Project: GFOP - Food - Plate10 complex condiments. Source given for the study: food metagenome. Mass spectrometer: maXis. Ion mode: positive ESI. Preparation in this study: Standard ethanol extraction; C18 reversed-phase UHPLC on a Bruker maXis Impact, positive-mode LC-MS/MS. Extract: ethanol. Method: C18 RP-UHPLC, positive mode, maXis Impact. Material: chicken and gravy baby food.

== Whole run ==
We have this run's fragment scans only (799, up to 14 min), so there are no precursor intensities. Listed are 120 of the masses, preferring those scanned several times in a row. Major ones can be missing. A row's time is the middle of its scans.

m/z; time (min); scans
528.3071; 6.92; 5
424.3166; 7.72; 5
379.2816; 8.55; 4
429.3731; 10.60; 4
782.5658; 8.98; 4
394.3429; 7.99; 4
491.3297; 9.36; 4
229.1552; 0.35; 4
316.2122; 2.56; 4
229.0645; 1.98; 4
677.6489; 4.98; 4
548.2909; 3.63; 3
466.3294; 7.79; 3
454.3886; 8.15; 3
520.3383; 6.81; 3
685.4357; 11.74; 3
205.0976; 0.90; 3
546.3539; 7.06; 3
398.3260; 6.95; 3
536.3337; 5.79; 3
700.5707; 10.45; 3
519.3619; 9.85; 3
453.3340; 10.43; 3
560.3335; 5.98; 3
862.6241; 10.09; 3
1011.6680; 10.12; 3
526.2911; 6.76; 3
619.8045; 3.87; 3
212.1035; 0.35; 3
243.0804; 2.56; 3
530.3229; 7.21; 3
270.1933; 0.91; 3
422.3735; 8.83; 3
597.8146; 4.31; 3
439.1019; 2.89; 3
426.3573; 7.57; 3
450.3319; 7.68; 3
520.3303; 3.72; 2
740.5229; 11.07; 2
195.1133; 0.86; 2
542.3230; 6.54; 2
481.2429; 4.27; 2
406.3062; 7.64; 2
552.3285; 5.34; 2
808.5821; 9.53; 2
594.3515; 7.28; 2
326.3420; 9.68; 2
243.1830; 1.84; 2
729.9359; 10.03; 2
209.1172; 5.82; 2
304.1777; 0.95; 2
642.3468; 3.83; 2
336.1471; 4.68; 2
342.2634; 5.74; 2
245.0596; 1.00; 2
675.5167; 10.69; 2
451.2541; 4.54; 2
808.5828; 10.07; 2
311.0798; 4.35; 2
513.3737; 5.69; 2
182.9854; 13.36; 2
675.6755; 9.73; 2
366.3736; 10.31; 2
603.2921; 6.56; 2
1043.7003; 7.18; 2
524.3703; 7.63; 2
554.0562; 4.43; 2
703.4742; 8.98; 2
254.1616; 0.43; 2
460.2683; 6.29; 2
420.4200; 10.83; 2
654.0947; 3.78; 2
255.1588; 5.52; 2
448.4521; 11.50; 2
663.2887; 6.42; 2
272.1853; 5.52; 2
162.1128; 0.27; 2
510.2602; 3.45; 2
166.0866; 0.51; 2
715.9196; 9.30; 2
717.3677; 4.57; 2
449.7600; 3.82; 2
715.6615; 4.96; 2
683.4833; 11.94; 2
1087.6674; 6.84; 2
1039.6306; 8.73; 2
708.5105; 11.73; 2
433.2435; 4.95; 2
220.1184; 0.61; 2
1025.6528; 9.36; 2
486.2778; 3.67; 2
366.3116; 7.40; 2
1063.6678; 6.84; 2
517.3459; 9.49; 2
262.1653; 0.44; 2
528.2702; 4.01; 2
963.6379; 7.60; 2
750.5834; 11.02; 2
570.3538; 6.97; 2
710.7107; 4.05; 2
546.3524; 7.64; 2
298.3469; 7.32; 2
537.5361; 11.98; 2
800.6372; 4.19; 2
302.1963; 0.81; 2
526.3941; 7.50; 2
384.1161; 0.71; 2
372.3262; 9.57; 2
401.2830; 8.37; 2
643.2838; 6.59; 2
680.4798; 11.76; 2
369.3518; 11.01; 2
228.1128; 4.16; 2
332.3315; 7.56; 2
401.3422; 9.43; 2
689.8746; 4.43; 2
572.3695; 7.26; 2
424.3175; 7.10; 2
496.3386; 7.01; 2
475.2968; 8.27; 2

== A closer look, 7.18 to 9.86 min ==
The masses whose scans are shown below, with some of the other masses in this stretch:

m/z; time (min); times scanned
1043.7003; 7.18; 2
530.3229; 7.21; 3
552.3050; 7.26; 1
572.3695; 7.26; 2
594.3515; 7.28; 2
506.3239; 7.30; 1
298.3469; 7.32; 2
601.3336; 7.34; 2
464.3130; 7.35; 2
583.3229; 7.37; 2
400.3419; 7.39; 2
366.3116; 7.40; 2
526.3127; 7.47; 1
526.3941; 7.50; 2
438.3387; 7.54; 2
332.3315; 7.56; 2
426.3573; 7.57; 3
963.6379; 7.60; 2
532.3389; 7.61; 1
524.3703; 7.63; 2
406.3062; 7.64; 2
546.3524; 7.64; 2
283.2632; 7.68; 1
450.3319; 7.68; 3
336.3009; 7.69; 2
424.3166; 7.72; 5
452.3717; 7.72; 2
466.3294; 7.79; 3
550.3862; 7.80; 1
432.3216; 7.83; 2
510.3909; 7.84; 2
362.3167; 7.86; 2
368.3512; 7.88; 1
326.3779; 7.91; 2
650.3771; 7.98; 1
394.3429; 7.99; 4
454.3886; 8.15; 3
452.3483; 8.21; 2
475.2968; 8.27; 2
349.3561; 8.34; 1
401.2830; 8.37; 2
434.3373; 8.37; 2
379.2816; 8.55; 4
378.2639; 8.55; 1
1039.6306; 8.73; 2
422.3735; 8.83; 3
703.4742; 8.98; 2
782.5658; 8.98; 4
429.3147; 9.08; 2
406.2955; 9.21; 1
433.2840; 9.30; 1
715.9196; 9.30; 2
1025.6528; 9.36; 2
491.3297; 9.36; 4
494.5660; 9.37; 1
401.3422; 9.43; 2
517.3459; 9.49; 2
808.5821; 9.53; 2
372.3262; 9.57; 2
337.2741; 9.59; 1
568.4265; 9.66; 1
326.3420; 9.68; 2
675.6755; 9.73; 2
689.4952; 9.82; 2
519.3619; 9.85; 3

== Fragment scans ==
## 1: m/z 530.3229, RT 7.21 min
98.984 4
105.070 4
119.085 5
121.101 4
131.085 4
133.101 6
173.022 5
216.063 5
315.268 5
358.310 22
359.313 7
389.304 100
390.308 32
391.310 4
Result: Lipid: LPE 22:4 (C27H48NO7P, [M+H]+).
Peaks: m/z 98.984 H4O4P+ | m/z 119.085 C9H11+ | m/z 131.085 C10H11+ | m/z 133.101 C10H13+ | m/z 173.022 C3H10O6P+ | m/z 216.063 C5H15NO6P+ | m/z 315.268 C22H35O+ | m/z 358.310 C24H40NO+ (loss of C3H9O6P) | m/z 389.304 C25H41O3+ (loss of C2H8NO4P)

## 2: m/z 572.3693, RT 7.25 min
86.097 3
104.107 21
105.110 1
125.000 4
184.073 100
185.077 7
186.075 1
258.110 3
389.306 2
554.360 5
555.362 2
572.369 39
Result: Level 3: LPC 22:4 | C30H54NO7P | [M+H]+.
Peaks: m/z 104.107 C5H14NO+ | m/z 125.000 C2H6O4P+ | m/z 184.073 C5H15NO4P+ | m/z 554.360 C30H53NO6P+ (loss of H2O) | m/z 572.369 C30H55NO7P+ (precursor)

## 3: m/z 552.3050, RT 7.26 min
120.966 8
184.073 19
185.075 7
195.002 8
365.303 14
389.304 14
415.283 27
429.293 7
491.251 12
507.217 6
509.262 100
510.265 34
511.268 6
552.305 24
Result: Elutes with scan 1, and the two masses fit one molecule, C27H48NO7P, as [M+H]+ there and [M+Na]+ here. So this ion is probably C27H48NNaO7P+.
Peaks: m/z 195.002 C3H9NaO6P+ | m/z 491.251 C25H41NaO6P+ (loss of C2H7NO) | m/z 509.262 C25H43NaO7P+ (loss of C2H5N) | m/z 552.305 C27H48NNaO7P+ (precursor)

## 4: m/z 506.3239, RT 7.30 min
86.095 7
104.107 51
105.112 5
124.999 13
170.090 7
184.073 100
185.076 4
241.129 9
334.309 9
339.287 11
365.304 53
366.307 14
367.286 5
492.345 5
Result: Ion formula C25H49NO7P+; adduct and structure open. (p = 0.99). Likely class: Glycerophospholipids.
Peaks: m/z 86.095 C5H12N+ | m/z 104.107 C5H14NO+ | m/z 124.999 C2H6O4P+ | m/z 184.073 C5H15NO4P+ | m/z 334.309 C22H40NO+ (loss of C3H9O6P) | m/z 339.287 C21H39O3+ (loss of C4H10NO4P) | m/z 365.304 C23H41O3+ (loss of C2H8NO4P) | m/z 367.286 C22H39O4+ (loss of C3H10NO3P)

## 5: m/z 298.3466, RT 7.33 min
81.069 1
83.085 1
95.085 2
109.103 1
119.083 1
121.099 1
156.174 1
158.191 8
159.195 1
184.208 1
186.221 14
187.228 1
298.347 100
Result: Ion formula C20H44N+; adduct and structure open. (p = 1.00). Likely class: Organonitrogen compounds.
Peaks: m/z 83.085 C6H11+ | m/z 156.174 C10H22N+ (loss of C10H22) | m/z 158.191 C10H24N+ (loss of C10H20) | m/z 186.221 C12H28N+ (loss of C8H16) | m/z 298.347 C20H44N+ (precursor)

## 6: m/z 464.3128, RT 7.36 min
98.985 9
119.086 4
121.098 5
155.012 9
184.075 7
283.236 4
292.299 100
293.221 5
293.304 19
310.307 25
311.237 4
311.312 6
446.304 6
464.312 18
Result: Likely formula C23H46NO6P ([M+H]+, ion C23H47NO6P+). (p = 0.97). Likely class: Glycerophospholipids.
Structure candidates for C23H46NO6P [M+H]+, most likely first: 14% CCCCCC=CCC=CCCCCCCCCNCCOP(=O)(O)OCC(O)CO (in silico) | 86% other
Peaks: m/z 98.985 H4O4P+ | m/z 119.086 C9H11+ | m/z 184.075 C12H10NO+ | m/z 292.299 C20H38N+ (loss of C3H9O6P) | m/z 446.304 C23H45NO5P+ (loss of H2O) | m/z 464.312 C23H47NO6P+ (precursor)

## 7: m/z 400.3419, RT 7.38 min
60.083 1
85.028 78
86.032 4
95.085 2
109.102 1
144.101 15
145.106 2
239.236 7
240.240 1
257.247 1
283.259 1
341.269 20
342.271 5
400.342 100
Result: Ion formula C23H46NO4+; adduct and structure open. (p = 1.00).
Peaks: m/z 85.028 C4H5O2+ | m/z 144.101 C7H14NO2+ | m/z 239.236 C16H31O+ (loss of C7H15NO3) | m/z 341.269 C20H37O4+ (loss of C3H9N) | m/z 400.342 C23H46NO4+ (precursor)

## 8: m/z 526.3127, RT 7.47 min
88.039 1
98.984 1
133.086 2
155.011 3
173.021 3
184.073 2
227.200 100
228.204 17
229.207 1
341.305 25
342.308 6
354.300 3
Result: Ion formula C24H49NO9P+; adduct and structure open. (p = 0.92). Likely class: Glycerophospholipids.
Peaks: m/z 227.200 C14H27O2+ | m/z 341.305 C21H41O3+ (loss of C3H8NO6P)

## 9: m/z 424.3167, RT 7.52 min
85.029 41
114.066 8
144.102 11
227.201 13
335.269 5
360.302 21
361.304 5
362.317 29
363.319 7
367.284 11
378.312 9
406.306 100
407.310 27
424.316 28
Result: Likely formula C23H41N3O4 ([M+H]+, ion C23H42N3O4+). (p = 0.92).
Peaks: m/z 85.029 C4H5O2+ | m/z 114.066 C4H8N3O+ | m/z 144.102 C7H14NO2+ | m/z 227.201 C14H27O2+ (loss of C9H15N3O2) | m/z 335.269 C20H35N2O2+ (loss of C3H7NO2) | m/z 360.302 C22H38N3O+ (loss of CH2O2 + H2O) | m/z 362.317 C22H40N3O+ (loss of CH2O3) | m/z 367.284 C22H39O4+ (loss of CH3N3) | m/z 378.312 C22H40N3O2+ (loss of CH2O2) | m/z 406.306 C23H40N3O3+ (loss of H2O) | m/z 424.316 C23H42N3O4+ (precursor)

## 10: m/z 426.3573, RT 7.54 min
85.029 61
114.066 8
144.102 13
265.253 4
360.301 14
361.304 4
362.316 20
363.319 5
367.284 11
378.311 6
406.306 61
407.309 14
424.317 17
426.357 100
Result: [M+H]+ of CAR 18:1, C25H47NO4 (rule-based lipid annotation). Double-bond position and branching are not determined.
Peaks: m/z 85.029 C4H5O2+ | m/z 144.102 C7H14NO2+ | m/z 265.253 C18H33O+ (loss of C7H15NO3) | m/z 367.284 C22H39O4+ (loss of C3H9N) | m/z 426.357 C25H48NO4+ (precursor)

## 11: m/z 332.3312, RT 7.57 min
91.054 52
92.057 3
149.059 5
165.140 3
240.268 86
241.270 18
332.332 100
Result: [M]+ of C23H42N: Benzyl-dimethyl-tetradecylammonium, CCCCCCCCCCCCCC[N+](C)(C)Cc1ccccc1, or an isomer much like it. (p = 0.97). Likely class: Benzene and substituted derivatives.
Peaks: m/z 91.054 C7H7+ | m/z 240.268 C16H34N+ (loss of C7H8) | m/z 332.332 C23H42N+ (precursor)

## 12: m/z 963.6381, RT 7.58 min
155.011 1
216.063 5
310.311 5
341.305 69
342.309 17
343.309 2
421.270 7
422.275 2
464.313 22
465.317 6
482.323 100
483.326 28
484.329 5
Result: Ion formula C46H97N2O14P2+; adduct and structure open. (p = 0.95). Likely class: Glycerophospholipids.
Peaks: m/z 216.063 C5H15NO6P+ | m/z 310.311 C20H40NO+ | m/z 341.305 C21H41O3+

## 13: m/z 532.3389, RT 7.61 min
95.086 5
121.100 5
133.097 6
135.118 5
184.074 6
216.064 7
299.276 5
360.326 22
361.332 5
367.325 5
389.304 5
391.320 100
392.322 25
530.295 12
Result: Ion formula C27H51NO7P+; adduct and structure open. (p = 0.99). Likely class: Glycerophospholipids.
Peaks: m/z 95.086 C7H11+ | m/z 121.100 C9H13+ | m/z 135.118 C10H15+ | m/z 360.326 C24H42NO+ (loss of C3H9O6P) | m/z 389.304 C25H41O3+ | m/z 391.320 C25H43O3+ (loss of C2H8NO4P)

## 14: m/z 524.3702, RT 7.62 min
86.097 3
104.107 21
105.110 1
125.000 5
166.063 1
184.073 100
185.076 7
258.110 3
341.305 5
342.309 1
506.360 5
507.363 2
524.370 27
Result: lysophosphatidylcholine; LPC 18:0; C26H54NO7P; [M+H]+.
Peaks: m/z 104.107 C5H14NO+ | m/z 125.000 C2H6O4P+ | m/z 184.073 C5H15NO4P+ | m/z 341.305 C21H41O3+ (loss of C5H14NO4P) | m/z 506.360 C26H53NO6P+ (loss of H2O) | m/z 524.370 C26H55NO7P+ (precursor)

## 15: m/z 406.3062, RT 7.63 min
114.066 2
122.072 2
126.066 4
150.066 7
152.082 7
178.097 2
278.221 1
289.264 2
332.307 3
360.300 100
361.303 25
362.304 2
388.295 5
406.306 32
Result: Appears at about the same time as scan 9, and the two masses fit one molecule, C23H41N3O4, as [M+H]+ there and [M+H-H2O]+ here. So this ion is probably C23H40N3O3+.
Peaks: m/z 126.066 C5H8N3O+ | m/z 150.066 C7H8N3O+ | m/z 152.082 C7H10N3O+ | m/z 360.300 C22H38N3O+ (loss of CH2O2) | m/z 388.295 C23H38N3O2+ (loss of H2O) | m/z 406.306 C23H40N3O3+ (precursor)

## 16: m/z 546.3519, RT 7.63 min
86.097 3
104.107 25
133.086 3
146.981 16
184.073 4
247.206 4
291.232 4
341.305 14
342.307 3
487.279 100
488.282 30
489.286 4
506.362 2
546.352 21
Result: Appears at about the same time as scan 14, and the two masses fit one molecule, C26H54NO7P, as [M+H]+ there and [M+Na]+ here. Lipid LPC 18:0 (C26H54NO7P, [M+Na]+), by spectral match. Compound class: lysophosphatidylcholine.
Peaks: m/z 86.097 C5H12N+ | m/z 104.107 C5H14NO+ | m/z 146.981 C2H5NaO4P+ | m/z 341.305 C21H41O3+ | m/z 487.279 C23H45NaO7P+ (loss of C3H9N) | m/z 546.352 C26H54NNaO7P+ (precursor)

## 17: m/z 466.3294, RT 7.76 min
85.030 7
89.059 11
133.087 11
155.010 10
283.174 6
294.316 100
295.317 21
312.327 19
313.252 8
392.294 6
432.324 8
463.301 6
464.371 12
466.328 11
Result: Likely formula C23H48NO6P ([M+H]+, ion C23H49NO6P+). (p = 0.93). Likely class: Glycerophospholipids.
Structure candidates for C23H48NO6P [M+H]+, most likely first: 9% CCCCCCCCC=CCCCCCCCCNCCOP(=O)(O)OCC(O)CO (in silico) | 91% other
Peaks: m/z 85.030 C4H5O2+ | m/z 155.010 C3H8O5P+ | m/z 294.316 C20H40N+ (loss of C3H9O6P) | m/z 312.327 C20H42NO+ (loss of C3H7O5P) | m/z 313.252 C22H33O+ | m/z 392.294 C20H43NO4P+ (loss of C3H6O2) | m/z 466.328 C23H49NO6P+ (precursor)

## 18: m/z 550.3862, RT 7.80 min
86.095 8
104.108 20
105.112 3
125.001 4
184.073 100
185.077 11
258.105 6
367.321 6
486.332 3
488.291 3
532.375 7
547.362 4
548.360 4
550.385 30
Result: [M+H]+ of LPC 20:1, C28H56NO7P (rule-based lipid annotation).
Peaks: m/z 86.095 C5H12N+ | m/z 104.108 C5H14NO+ | m/z 184.073 C5H15NO4P+ | m/z 367.321 C23H43O3+ (loss of C5H14NO4P) | m/z 532.375 C28H55NO6P+ (loss of H2O) | m/z 550.385 C28H57NO7P+ (precursor)

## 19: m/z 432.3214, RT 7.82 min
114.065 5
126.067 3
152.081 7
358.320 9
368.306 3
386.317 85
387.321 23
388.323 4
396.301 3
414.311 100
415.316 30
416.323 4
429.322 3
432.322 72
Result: Best ion formula, uncertain: C25H42N3O3+. (p = 0.77).
Peaks: m/z 114.065 C4H8N3O+ | m/z 152.081 C7H10N3O+ | m/z 386.317 C24H40N3O+ (loss of CH2O2) | m/z 414.311 C25H40N3O2+ (loss of H2O) | m/z 432.322 C25H42N3O3+ (precursor)

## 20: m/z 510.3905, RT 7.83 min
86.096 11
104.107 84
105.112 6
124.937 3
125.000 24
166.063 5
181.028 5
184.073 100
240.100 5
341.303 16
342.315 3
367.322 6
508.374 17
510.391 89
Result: [M+H]+ of C26H56NO6P. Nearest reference: LPC O-18:0; the fit is partial.
Peaks: m/z 86.096 C5H12N+ | m/z 104.107 C5H14NO+ | m/z 125.000 C2H6O4P+ | m/z 184.073 C5H15NO4P+ | m/z 510.391 C26H57NO6P+ (precursor)

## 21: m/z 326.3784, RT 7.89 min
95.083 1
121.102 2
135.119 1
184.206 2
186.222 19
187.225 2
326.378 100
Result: [M]+ of C22H48N: Didecyl-dimethylammonium, CCCCCCCCCC[N+](C)(C)CCCCCCCCCC, or an isomer much like it. (p = 0.95). Likely class: Organonitrogen compounds.
Peaks: m/z 184.206 C12H26N+ (loss of C10H22) | m/z 186.222 C12H28N+ (loss of C10H20) | m/z 326.378 C22H48N+ (precursor)

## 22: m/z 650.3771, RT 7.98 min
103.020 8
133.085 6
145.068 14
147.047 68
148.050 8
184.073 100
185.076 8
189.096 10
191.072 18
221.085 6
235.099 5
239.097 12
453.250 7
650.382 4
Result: The ion is best explained as C35H57NO8P+.
Peaks: m/z 184.073 C5H15NO4P+ | m/z 650.382 C35H57NO8P+ (precursor)

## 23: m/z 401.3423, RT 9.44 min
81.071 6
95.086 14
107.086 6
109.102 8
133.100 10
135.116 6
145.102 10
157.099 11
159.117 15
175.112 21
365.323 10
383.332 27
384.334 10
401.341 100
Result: Ion formula C27H45O2+; adduct and structure open. A better scan would help confirm this. (p = 0.98).
Peaks: m/z 81.071 C6H9+ | m/z 95.086 C7H11+ | m/z 107.086 C8H11+ | m/z 109.102 C8H13+ | m/z 135.116 C10H15+ | m/z 145.102 C11H13+ | m/z 159.117 C12H15+ | m/z 175.112 C12H15O+ | m/z 365.323 C27H41+ (loss of 2 H2O) | m/z 383.332 C27H43O+ (loss of H2O) | m/z 401.341 C27H45O2+ (precursor)

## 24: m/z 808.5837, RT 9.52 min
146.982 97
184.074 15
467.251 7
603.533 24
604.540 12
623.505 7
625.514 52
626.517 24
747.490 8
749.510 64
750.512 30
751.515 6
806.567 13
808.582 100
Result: Ion formula C44H84NNaO8P+; adduct and structure open. (p = 0.95).
Peaks: m/z 146.982 C2H5NaO4P+ | m/z 467.251 C23H41NaO6P+ | m/z 749.510 C41H75NaO8P+ (loss of C3H9N) | m/z 808.582 C44H84NNaO8P+ (precursor)

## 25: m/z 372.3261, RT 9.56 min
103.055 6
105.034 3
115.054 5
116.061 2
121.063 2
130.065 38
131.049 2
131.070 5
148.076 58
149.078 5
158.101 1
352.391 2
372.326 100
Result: Likely formula C25H41NO ([M+H]+, ion C25H42NO+). (p = 0.82).
Structure candidates for C25H41NO [M+H]+, most likely first: 21% N-hexadecyl-3-phenylprop-2-enamide, CCCCCCCCCCCCCCCCNC(=O)C=Cc1ccccc1 | 15% CCCCCCCCCCCCCCCC[N+]([O-])=CC=Cc1ccccc1 (in silico) | 64% other
Peaks: m/z 103.055 C8H7+ | m/z 105.034 C7H5O+ | m/z 115.054 C9H7+ | m/z 130.065 C9H8N+ | m/z 148.076 C9H10NO+ | m/z 372.326 C25H42NO+ (precursor)

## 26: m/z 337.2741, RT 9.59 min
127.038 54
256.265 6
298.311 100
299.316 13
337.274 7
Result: Best ion formula, uncertain: C21H37O3+. Possibly formed in the source. Much of the strong signal is not assigned to this ion.

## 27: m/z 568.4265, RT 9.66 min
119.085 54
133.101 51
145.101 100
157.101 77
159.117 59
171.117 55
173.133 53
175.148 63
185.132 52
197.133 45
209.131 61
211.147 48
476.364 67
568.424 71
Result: By mass alone: 173.133 C13H17+, 171.117 C13H15+, 145.101 C11H13+, 133.101 C10H13+. Candidate ion formulas, none certain: C36H59NO2P+, score 0.09.

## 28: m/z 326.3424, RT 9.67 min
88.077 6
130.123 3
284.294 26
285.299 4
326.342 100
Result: Likely formula C21H43NO ([M+H]+, ion C21H44NO+). (p = 0.82). Likely class: Fatty Acyls.
Structure candidates for C21H43NO [M+H]+, most likely first: 44% N-propyloctadecanamide, CCCCCCCCCCCCCCCCCC(=O)NCCC | 56% other
Peaks: m/z 88.077 C4H10NO+ | m/z 130.123 C7H16NO+ (loss of C14H28) | m/z 284.294 C18H38NO+ (loss of C3H6) | m/z 326.342 C21H44NO+ (precursor)

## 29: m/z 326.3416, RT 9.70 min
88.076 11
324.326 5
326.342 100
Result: Likely formula C21H43NO ([M+H]+, ion C21H44NO+). (p = 0.73).
Structure candidates for C21H43NO [M+H]+, most likely first: 7% CCCCCCCCCCCCCCCCCNC(=O)CCC (in silico) | 4% 4-heptadecylmorpholine, CCCCCCCCCCCCCCCCCN1CCOCC1 | 89% other
Peaks: m/z 88.076 C4H10NO+ | m/z 326.342 C21H44NO+ (precursor)

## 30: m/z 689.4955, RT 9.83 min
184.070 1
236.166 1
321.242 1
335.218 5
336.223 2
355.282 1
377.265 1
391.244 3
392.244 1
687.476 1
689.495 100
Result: Likely formula C39H70O8 ([M+Na]+, ion C39H70NaO8+). (p = 0.80).
Peaks: m/z 335.218 C18H32NaO4+ | m/z 377.265 C21H38NaO4+ | m/z 391.244 C21H36NaO5+ | m/z 689.495 C39H70NaO8+ (precursor)

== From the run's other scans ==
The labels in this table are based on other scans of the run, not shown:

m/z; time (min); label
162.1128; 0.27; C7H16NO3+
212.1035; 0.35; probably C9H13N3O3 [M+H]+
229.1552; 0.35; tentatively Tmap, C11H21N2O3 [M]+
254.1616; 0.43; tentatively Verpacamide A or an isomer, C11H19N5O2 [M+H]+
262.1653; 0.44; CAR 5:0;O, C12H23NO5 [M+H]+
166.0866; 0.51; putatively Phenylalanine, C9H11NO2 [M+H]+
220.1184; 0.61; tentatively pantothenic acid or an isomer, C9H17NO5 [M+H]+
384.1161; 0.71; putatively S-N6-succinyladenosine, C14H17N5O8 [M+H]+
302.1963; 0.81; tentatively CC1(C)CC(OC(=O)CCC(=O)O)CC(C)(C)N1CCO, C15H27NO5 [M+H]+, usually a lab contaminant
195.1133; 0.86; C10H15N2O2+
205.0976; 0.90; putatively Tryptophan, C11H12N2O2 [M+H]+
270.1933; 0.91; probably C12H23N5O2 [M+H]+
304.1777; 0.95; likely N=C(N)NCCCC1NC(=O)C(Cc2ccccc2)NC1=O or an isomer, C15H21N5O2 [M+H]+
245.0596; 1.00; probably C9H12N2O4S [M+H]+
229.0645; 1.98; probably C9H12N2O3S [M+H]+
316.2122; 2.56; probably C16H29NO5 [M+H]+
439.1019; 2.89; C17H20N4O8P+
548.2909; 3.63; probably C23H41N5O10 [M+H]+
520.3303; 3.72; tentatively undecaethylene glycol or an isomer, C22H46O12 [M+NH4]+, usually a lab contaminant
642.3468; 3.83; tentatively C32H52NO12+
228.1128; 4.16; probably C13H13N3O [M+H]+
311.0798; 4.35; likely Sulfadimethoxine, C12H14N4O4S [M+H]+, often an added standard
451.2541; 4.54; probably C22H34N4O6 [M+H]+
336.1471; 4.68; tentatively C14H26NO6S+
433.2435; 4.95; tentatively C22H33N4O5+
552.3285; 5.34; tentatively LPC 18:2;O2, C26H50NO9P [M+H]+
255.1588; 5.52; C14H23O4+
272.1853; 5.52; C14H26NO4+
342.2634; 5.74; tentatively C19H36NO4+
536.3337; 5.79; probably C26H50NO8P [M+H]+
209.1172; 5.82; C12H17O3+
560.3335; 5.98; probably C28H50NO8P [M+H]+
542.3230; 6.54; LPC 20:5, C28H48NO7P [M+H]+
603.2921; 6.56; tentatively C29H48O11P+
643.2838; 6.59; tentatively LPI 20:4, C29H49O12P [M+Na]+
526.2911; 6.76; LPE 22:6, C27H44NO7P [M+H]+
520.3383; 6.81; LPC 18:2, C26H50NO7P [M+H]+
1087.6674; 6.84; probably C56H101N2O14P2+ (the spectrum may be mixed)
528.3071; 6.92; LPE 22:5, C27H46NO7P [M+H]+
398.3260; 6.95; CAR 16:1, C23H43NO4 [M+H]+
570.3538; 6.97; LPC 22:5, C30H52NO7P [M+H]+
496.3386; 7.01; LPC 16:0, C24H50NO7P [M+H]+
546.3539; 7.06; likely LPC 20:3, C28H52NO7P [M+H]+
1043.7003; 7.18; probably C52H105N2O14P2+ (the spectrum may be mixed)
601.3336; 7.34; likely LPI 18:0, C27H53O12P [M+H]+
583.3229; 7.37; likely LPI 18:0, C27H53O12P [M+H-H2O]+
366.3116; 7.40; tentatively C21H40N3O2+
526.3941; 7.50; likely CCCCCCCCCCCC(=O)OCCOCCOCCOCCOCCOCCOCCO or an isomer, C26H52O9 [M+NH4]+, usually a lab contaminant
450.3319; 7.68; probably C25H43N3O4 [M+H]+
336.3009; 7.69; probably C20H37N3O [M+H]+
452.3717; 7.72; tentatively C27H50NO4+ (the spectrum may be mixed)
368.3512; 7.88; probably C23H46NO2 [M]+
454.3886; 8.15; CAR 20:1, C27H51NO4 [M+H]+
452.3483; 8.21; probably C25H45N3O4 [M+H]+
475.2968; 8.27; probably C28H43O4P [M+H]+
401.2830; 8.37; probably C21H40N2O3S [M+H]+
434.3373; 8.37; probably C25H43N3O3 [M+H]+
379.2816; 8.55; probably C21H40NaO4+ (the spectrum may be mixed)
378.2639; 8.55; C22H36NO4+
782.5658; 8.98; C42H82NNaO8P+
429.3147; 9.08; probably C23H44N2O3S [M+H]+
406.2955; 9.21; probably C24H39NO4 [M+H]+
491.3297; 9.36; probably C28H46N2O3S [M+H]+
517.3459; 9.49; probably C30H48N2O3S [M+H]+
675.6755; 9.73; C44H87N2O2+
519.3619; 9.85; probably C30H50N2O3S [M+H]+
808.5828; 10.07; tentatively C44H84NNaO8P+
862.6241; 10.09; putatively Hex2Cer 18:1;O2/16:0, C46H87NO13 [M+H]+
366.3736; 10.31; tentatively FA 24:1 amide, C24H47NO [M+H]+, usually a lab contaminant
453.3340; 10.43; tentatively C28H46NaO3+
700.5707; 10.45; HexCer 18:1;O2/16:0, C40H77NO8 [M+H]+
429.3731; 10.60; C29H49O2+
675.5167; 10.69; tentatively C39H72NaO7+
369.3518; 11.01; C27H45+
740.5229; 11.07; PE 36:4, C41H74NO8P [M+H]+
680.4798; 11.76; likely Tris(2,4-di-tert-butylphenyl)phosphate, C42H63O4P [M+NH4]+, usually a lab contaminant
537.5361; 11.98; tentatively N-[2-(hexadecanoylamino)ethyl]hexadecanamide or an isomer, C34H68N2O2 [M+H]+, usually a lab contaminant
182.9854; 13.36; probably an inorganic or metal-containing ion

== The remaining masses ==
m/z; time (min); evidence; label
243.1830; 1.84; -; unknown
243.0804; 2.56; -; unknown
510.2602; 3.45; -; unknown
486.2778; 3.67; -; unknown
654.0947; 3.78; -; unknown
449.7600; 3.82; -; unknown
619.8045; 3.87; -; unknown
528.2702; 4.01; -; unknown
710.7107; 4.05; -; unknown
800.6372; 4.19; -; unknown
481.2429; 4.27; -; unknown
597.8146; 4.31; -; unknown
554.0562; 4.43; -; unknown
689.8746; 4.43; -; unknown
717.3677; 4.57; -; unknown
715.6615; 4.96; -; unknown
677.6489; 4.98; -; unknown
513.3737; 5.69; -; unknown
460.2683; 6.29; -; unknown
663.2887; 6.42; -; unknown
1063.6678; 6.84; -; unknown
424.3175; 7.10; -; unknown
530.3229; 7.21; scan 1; LPE 22:4, C27H48NO7P [M+H]+
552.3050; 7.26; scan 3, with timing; probably [M+Na]+ of the molecule that gives 530.3229 (LPE 22:4)
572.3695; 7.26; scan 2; LPC 22:4, C30H54NO7P [M+H]+
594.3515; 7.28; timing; probably [M+Na]+ of the molecule that gives 572.3695 (LPC 22:4)
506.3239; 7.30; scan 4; C25H49NO7P+
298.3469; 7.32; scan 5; C20H44N+
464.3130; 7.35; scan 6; probably C23H46NO6P [M+H]+
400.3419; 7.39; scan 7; C23H46NO4+
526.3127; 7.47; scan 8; C24H49NO9P+
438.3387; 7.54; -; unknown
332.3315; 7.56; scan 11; Benzyl-dimethyl-tetradecylammonium or an isomer, C23H42N [M]+, usually a lab contaminant
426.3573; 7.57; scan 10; CAR 18:1, C25H47NO4 [M+H]+
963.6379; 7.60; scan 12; C46H97N2O14P2+
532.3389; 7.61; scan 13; C27H51NO7P+
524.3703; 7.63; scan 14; LPC 18:0, C26H54NO7P [M+H]+
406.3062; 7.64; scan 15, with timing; probably [M+H-H2O]+ of the molecule that gives 424.3166 (C23H41N3O4)
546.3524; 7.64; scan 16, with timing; probably [M+Na]+ of the molecule that gives 524.3703 (LPC 18:0)
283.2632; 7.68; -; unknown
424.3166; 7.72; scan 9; probably C23H41N3O4 [M+H]+
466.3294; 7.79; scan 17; probably C23H48NO6P [M+H]+
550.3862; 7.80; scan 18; LPC 20:1, C28H56NO7P [M+H]+
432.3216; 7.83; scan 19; tentatively C25H42N3O3+
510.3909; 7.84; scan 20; tentatively LPC O-18:0 or an isomer, C26H56NO6P [M+H]+
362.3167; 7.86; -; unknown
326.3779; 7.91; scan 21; Didecyl-dimethylammonium or an isomer, C22H48N [M]+, usually a lab contaminant
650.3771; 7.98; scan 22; C35H57NO8P+
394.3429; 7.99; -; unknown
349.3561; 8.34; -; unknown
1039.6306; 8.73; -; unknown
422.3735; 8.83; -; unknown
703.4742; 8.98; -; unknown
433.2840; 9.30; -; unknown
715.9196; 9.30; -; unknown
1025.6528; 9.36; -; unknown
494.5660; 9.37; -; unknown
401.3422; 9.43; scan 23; probably C27H45O2+
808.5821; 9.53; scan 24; C44H84NNaO8P+
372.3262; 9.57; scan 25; probably C25H41NO [M+H]+
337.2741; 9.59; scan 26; tentatively C21H37O3+ (the spectrum may be mixed)
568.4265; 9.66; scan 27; unknown
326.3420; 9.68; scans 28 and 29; probably C21H43NO [M+H]+
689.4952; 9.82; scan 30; probably C39H70O8 [M+Na]+
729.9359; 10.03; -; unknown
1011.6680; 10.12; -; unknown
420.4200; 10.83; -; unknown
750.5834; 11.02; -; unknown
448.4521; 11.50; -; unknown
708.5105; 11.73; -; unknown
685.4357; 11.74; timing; probably [M+Na]+ of the molecule that gives 680.4798 (likely Tris(2,4-di-tert-butylphenyl)phosphate), usually a lab contaminant
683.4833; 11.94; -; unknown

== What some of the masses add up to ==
- At 7.21 min, 2 masses probably come from one molecule, LPE 22:4 (C27H48NO7P): 530.3229 [M+H]+ and 552.3050 [M+Na]+.
- At 7.26 min, 2 masses probably come from one molecule, LPC 22:4 (C30H54NO7P): 572.3695 [M+H]+ and 594.3515 [M+Na]+.
- At 7.63 min, 2 masses probably come from one molecule, LPC 18:0 (C26H54NO7P): 524.3703 [M+H]+ and 546.3524 [M+Na]+.
- At 7.72 min, 2 masses probably come from one molecule, C23H41N3O4: 424.3166 [M+H]+ and 406.3062 [M+H-H2O]+.
- At 11.76 min, 2 masses probably come from one molecule, likely Tris(2,4-di-tert-butylphenyl)phosphate (C42H63O4P), usually a lab contaminant: 680.4798 [M+NH4]+ and 685.4357 [M+Na]+.